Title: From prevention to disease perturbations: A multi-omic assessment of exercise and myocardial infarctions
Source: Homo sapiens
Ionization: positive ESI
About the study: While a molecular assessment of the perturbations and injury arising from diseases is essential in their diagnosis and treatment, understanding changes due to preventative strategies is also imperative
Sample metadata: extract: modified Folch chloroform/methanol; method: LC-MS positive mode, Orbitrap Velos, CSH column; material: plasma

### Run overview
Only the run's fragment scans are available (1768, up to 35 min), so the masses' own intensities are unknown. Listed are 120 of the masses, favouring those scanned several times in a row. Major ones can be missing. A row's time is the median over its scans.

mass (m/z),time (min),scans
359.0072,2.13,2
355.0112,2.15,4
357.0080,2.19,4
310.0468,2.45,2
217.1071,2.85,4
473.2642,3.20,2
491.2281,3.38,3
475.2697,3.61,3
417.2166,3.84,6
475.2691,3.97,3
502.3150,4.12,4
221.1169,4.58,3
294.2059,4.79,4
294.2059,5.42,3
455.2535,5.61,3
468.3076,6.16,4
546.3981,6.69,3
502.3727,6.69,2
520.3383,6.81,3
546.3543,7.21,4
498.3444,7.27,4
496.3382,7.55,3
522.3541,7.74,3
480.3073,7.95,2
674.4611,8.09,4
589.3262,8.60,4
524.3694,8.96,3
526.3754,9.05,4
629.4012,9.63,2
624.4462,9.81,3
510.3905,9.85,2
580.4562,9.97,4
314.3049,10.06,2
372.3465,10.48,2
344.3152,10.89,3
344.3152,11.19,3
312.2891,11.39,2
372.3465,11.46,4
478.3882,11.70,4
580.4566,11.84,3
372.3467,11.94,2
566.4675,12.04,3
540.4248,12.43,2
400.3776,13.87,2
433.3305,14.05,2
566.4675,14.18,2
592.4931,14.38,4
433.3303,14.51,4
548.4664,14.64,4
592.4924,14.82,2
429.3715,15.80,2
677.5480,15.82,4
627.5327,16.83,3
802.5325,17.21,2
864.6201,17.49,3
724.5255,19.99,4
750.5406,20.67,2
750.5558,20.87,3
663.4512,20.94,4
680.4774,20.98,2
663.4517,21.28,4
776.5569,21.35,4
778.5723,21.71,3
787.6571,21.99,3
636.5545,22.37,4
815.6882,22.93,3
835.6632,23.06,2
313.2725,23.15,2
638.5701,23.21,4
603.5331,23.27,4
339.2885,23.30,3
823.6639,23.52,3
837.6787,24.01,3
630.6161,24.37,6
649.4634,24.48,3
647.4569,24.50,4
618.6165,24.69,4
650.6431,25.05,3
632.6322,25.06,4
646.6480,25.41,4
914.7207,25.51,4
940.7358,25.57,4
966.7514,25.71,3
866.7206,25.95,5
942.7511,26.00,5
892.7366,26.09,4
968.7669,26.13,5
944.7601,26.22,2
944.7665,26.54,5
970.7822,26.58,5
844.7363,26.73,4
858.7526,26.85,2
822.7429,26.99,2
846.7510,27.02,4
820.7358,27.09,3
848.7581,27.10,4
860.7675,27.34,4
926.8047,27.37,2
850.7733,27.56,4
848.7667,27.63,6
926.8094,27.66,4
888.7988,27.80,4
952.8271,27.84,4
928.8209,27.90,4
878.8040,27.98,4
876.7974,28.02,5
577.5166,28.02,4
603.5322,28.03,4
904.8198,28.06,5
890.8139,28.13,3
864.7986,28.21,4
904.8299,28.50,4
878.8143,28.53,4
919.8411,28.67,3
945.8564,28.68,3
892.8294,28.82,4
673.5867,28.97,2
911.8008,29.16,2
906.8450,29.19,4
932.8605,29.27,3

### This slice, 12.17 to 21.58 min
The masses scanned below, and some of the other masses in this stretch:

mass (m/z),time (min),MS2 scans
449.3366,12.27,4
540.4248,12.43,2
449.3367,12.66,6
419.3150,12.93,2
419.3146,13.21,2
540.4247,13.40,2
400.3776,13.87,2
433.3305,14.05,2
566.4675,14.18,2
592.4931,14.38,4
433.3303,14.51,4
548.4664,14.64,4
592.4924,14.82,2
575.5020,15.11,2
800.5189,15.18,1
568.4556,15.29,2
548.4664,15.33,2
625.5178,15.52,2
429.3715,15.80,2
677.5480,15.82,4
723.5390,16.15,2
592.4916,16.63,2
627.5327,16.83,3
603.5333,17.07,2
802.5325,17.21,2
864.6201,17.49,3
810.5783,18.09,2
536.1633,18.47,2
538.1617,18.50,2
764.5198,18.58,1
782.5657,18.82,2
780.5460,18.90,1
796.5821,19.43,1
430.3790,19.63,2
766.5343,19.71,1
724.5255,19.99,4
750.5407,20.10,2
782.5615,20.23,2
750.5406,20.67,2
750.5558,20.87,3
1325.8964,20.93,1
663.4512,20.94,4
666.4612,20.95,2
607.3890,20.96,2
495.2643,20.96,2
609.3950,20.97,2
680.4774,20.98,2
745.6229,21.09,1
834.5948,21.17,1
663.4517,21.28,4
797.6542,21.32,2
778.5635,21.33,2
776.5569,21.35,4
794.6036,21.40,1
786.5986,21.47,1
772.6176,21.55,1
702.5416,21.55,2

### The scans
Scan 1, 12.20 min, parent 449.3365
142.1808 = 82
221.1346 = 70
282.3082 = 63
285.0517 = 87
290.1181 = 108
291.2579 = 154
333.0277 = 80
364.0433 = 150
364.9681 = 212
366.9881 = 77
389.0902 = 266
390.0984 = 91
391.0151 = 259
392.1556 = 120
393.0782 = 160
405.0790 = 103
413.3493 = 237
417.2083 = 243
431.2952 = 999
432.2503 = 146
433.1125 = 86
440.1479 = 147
Tentative composition C26H45N2O4+. A better scan would help confirm this. Some main peaks are unassigned, so the spectrum may be mixed.

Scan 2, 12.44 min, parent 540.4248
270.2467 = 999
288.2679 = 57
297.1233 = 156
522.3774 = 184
Tentative composition C31H58NO6+. A better scan would help confirm this.

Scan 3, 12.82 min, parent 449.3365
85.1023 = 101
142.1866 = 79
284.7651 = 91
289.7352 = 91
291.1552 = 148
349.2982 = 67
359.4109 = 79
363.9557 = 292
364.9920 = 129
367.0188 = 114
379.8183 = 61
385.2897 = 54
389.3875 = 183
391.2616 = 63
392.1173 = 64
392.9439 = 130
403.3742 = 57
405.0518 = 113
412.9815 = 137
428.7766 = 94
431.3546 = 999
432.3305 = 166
Tentative composition C26H45N2O4+. A better scan would help confirm this. Some main peaks are unassigned, so the spectrum may be mixed.

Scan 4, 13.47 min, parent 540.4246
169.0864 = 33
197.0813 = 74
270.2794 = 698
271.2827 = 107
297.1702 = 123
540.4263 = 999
Best formula C31H57NO6 as [M+H]+; not identified further.
Peak formulas, by exact mass:
- 169.0864 = C9H13O3+
- 197.0813 = C10H13O4+
- 270.2794 = C17H36NO+
- 297.1702 = C16H25O5+
- 540.4263 = C31H58NO6+ precursor

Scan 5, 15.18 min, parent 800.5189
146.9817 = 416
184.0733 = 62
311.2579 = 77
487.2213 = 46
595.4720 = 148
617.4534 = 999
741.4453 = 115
Likely formula C44H76NO8P ([M+Na]+, ion C44H76NNaO8P+). Confidence 0.89. Class: Glycerophospholipids.
Peak formulas, by exact mass:
- 146.9817 = C2H5NaO4P+
- 311.2579 = C19H35O3+
- 487.2213 = C25H37NaO6P+
- 595.4720 = C39H63O4+
- 741.4453 = C41H67NaO8P+ (loss of C3H9N)

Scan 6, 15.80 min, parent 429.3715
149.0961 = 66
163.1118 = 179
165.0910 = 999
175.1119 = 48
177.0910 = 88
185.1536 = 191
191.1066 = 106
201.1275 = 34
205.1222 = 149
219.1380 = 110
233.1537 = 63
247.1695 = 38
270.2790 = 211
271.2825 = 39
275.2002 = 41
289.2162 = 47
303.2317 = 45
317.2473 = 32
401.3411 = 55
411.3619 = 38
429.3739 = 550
The ion is C29H49O2+. Confidence 0.99. Class: Prenol lipids.
Peak formulas, by exact mass:
- 149.0961 = C10H13O+
- 163.1118 = C11H15O+
- 165.0910 = C10H13O2+
- 175.1119 = C12H15O+
- 177.0910 = C11H13O2+
- 185.1536 = C11H21O2+
- 191.1066 = C12H15O2+
- 205.1222 = C13H17O2+
- 219.1380 = C14H19O2+
- 233.1537 = C15H21O2+
- 275.2002 = C18H27O2+
- 289.2162 = C19H29O2+
- 303.2317 = C20H31O2+
- 401.3411 = C27H45O2+ (loss of C2H4)
- 429.3739 = C29H49O2+ precursor

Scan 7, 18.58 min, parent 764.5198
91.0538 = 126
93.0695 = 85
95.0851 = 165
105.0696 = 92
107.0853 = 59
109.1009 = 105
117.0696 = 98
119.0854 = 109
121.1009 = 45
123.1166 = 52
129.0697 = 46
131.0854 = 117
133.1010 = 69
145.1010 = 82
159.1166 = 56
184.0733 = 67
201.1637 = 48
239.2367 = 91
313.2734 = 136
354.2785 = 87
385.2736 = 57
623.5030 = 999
The ion is C43H75NO8P+. Confidence 1.00. Class: Glycerophospholipids.
Peak formulas, by exact mass:
- 91.0538 = C7H7+
- 93.0695 = C7H9+
- 95.0851 = C7H11+
- 105.0696 = C8H9+
- 107.0853 = C8H11+
- 109.1009 = C8H13+
- 117.0696 = C9H9+
- 119.0854 = C9H11+
- 121.1009 = C9H13+
- 123.1166 = C9H15+
- 129.0697 = C10H9+
- 131.0854 = C10H11+
- 133.1010 = C10H13+
- 145.1010 = C11H13+
- 159.1166 = C12H15+
- 184.0733 = C5H15NO4P+
- 201.1637 = C15H21+
- 239.2367 = C16H31O+
- 313.2734 = C19H37O3+
- 354.2785 = C24H36NO+
- 385.2736 = C25H37O3+
- 623.5030 = C41H67O4+

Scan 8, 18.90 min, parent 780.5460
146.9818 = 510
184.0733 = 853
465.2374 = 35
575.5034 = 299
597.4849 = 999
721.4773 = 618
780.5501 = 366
Likely formula C42H80NO8P ([M+Na]+, ion C42H80NNaO8P+). Confidence 0.96.
Peak formulas, by exact mass:
- 146.9818 = C2H5NaO4P+
- 575.5034 = C37H67O4+
- 721.4773 = C39H71NaO8P+ (loss of C3H9N)
- 780.5501 = C42H80NNaO8P+ precursor

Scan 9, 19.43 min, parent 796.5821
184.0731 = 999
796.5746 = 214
The ion is C45H83NO8P+. Confidence 0.97. Class: Glycerophospholipids.
Peak formulas, by exact mass:
- 184.0731 = C5H15NO4P+

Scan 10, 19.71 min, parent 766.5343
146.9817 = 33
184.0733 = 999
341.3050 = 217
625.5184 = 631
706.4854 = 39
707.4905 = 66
The ion is C43H77NO8P+. Confidence 1.00. Class: Glycerophospholipids.
Peak formulas, by exact mass:
- 184.0733 = C5H15NO4P+
- 341.3050 = C21H41O3+
- 625.5184 = C41H69O4+

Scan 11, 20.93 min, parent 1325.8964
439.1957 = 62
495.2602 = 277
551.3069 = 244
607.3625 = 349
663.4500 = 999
Tentative composition C84H127O8P2+. Another ion of the same compound would help confirm this. Some main peaks are unassigned, so the spectrum may be mixed.

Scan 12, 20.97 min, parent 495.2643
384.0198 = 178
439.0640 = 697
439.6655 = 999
The ion is C30H40O4P+. A better scan would help confirm this. Some main peaks are unassigned, so the spectrum may be mixed.

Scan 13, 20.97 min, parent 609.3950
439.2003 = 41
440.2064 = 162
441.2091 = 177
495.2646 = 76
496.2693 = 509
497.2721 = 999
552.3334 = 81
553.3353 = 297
Tentative composition C38H56O4P+. What was isolated is the M+2 isotope of that ion.

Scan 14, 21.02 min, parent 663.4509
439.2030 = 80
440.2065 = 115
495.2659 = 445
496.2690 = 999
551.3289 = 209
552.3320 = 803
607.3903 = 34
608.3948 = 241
Likely Tris(2,4-di-tert-butylphenyl)phosphate, CC(C)(C)c1ccc(OP(=O)(Oc2ccc(C(C)(C)C)cc2C(C)(C)C)Oc2ccc(C(C)(C)C)cc2C(C)(C)C)c(C(C)(C)C)c1 (C42H63O4P, [M+H]+).

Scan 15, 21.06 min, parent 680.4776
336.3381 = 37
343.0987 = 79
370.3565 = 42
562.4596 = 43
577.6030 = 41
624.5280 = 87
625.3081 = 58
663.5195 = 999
Tentative composition C42H67NO4P+. Another ion of the same compound would help confirm this. Some main peaks are unassigned, so the spectrum may be mixed.

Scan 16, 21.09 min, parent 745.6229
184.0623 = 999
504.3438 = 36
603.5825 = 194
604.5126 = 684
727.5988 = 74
Tentative composition C42H86N2O6P+. A better scan would help confirm this.

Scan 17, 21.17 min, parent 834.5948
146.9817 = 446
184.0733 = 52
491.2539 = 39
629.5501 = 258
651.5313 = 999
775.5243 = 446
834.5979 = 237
Tentative composition C46H86NNaO8P+. Confidence 0.59. Class: Glycerophospholipids.
Peak formulas, by exact mass:
- 146.9817 = C2H5NaO4P+
- 629.5501 = C41H73O4+
- 775.5243 = C43H77NaO8P+ (loss of C3H9N)
- 834.5979 = C46H86NNaO8P+ precursor

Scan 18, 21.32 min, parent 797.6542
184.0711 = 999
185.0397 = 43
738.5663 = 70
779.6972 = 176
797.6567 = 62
Tentative composition C46H90N2O6P+. A better scan would help confirm this. Some main peaks are unassigned, so the spectrum may be mixed.

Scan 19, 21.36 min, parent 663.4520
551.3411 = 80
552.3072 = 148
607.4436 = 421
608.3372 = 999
The ion is C42H64O4P+. A better scan would help confirm this. Some main peaks are unassigned, so the spectrum may be mixed.

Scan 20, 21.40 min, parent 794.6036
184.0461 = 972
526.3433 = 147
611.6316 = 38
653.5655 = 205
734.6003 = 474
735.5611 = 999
Tentative composition C46H85NO7P+.

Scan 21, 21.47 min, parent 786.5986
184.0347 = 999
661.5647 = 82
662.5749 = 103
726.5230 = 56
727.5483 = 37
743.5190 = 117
Tentative composition C44H85NO8P+.

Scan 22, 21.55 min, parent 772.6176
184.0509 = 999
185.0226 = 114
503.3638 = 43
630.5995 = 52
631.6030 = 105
Tentative composition C44H87NO7P+. A better scan would help confirm this. Confidence 0.78.
Peak formulas, by exact mass:
- 184.0509 = C12H8O2+•
- 631.6030 = C42H79O3+

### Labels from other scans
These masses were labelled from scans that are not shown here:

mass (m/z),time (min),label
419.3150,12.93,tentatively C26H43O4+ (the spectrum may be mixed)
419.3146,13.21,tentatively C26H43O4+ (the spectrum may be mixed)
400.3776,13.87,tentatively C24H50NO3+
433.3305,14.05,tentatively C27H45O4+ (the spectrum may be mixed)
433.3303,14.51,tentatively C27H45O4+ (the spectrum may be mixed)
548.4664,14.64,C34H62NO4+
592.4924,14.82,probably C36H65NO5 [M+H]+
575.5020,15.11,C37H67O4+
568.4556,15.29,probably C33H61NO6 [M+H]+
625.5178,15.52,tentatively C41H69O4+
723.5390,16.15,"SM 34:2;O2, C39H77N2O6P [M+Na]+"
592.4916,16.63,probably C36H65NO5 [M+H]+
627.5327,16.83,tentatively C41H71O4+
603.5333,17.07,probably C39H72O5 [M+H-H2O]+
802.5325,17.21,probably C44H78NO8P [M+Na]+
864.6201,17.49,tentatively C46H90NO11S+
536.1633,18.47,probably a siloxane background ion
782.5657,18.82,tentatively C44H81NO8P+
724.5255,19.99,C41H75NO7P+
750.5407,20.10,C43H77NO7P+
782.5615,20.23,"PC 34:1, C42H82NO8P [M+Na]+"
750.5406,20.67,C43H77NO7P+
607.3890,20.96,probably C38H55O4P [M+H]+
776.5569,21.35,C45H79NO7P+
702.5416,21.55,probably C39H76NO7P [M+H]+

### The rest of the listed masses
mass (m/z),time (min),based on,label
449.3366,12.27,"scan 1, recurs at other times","tentatively C26H45N2O4+ (the spectrum may be mixed) (perhaps background, or a peak's tail)"
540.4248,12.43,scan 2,tentatively C31H58NO6+
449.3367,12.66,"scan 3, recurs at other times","tentatively C26H45N2O4+ (the spectrum may be mixed) (perhaps background, or a peak's tail)"
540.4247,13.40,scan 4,probably C31H57NO6 [M+H]+
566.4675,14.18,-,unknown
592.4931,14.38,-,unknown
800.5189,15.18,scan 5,probably C44H76NO8P [M+Na]+
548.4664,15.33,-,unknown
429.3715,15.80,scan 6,C29H49O2+
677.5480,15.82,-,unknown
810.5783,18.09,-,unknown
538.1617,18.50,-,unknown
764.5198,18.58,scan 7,C43H75NO8P+
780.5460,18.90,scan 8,probably C42H80NO8P [M+Na]+
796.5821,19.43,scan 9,C45H83NO8P+
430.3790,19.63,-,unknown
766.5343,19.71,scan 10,C43H77NO8P+
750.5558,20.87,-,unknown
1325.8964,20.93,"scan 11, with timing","probably [2M+H]+ of the molecule that gives 663.4512 (likely Tris(2,4-di-tert-butylphenyl)phosphate), usually a lab contaminant"
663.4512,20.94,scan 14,"likely Tris(2,4-di-tert-butylphenyl)phosphate, C42H63O4P [M+H]+, usually a lab contaminant"
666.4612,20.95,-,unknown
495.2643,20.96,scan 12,probably C30H40O4P+ (the spectrum may be mixed)
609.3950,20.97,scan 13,perhaps an isotope peak of C38H56O4P+
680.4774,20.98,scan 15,tentatively C42H67NO4P+ (the spectrum may be mixed)
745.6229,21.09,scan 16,tentatively C42H86N2O6P+
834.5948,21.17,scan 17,tentatively C46H86NNaO8P+
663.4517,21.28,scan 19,probably C42H64O4P+ (the spectrum may be mixed)
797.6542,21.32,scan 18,tentatively C46H90N2O6P+ (the spectrum may be mixed)
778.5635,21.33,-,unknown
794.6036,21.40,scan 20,tentatively C46H85NO7P+
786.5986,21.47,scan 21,tentatively C44H85NO8P+
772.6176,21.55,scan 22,tentatively C44H87NO7P+

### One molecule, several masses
- At 20.94 min, 2 masses probably come from one molecule, likely Tris(2,4-di-tert-butylphenyl)phosphate (C42H63O4P), usually a lab contaminant: 663.4512 [M+H]+ and 1325.8964 [2M+H]+.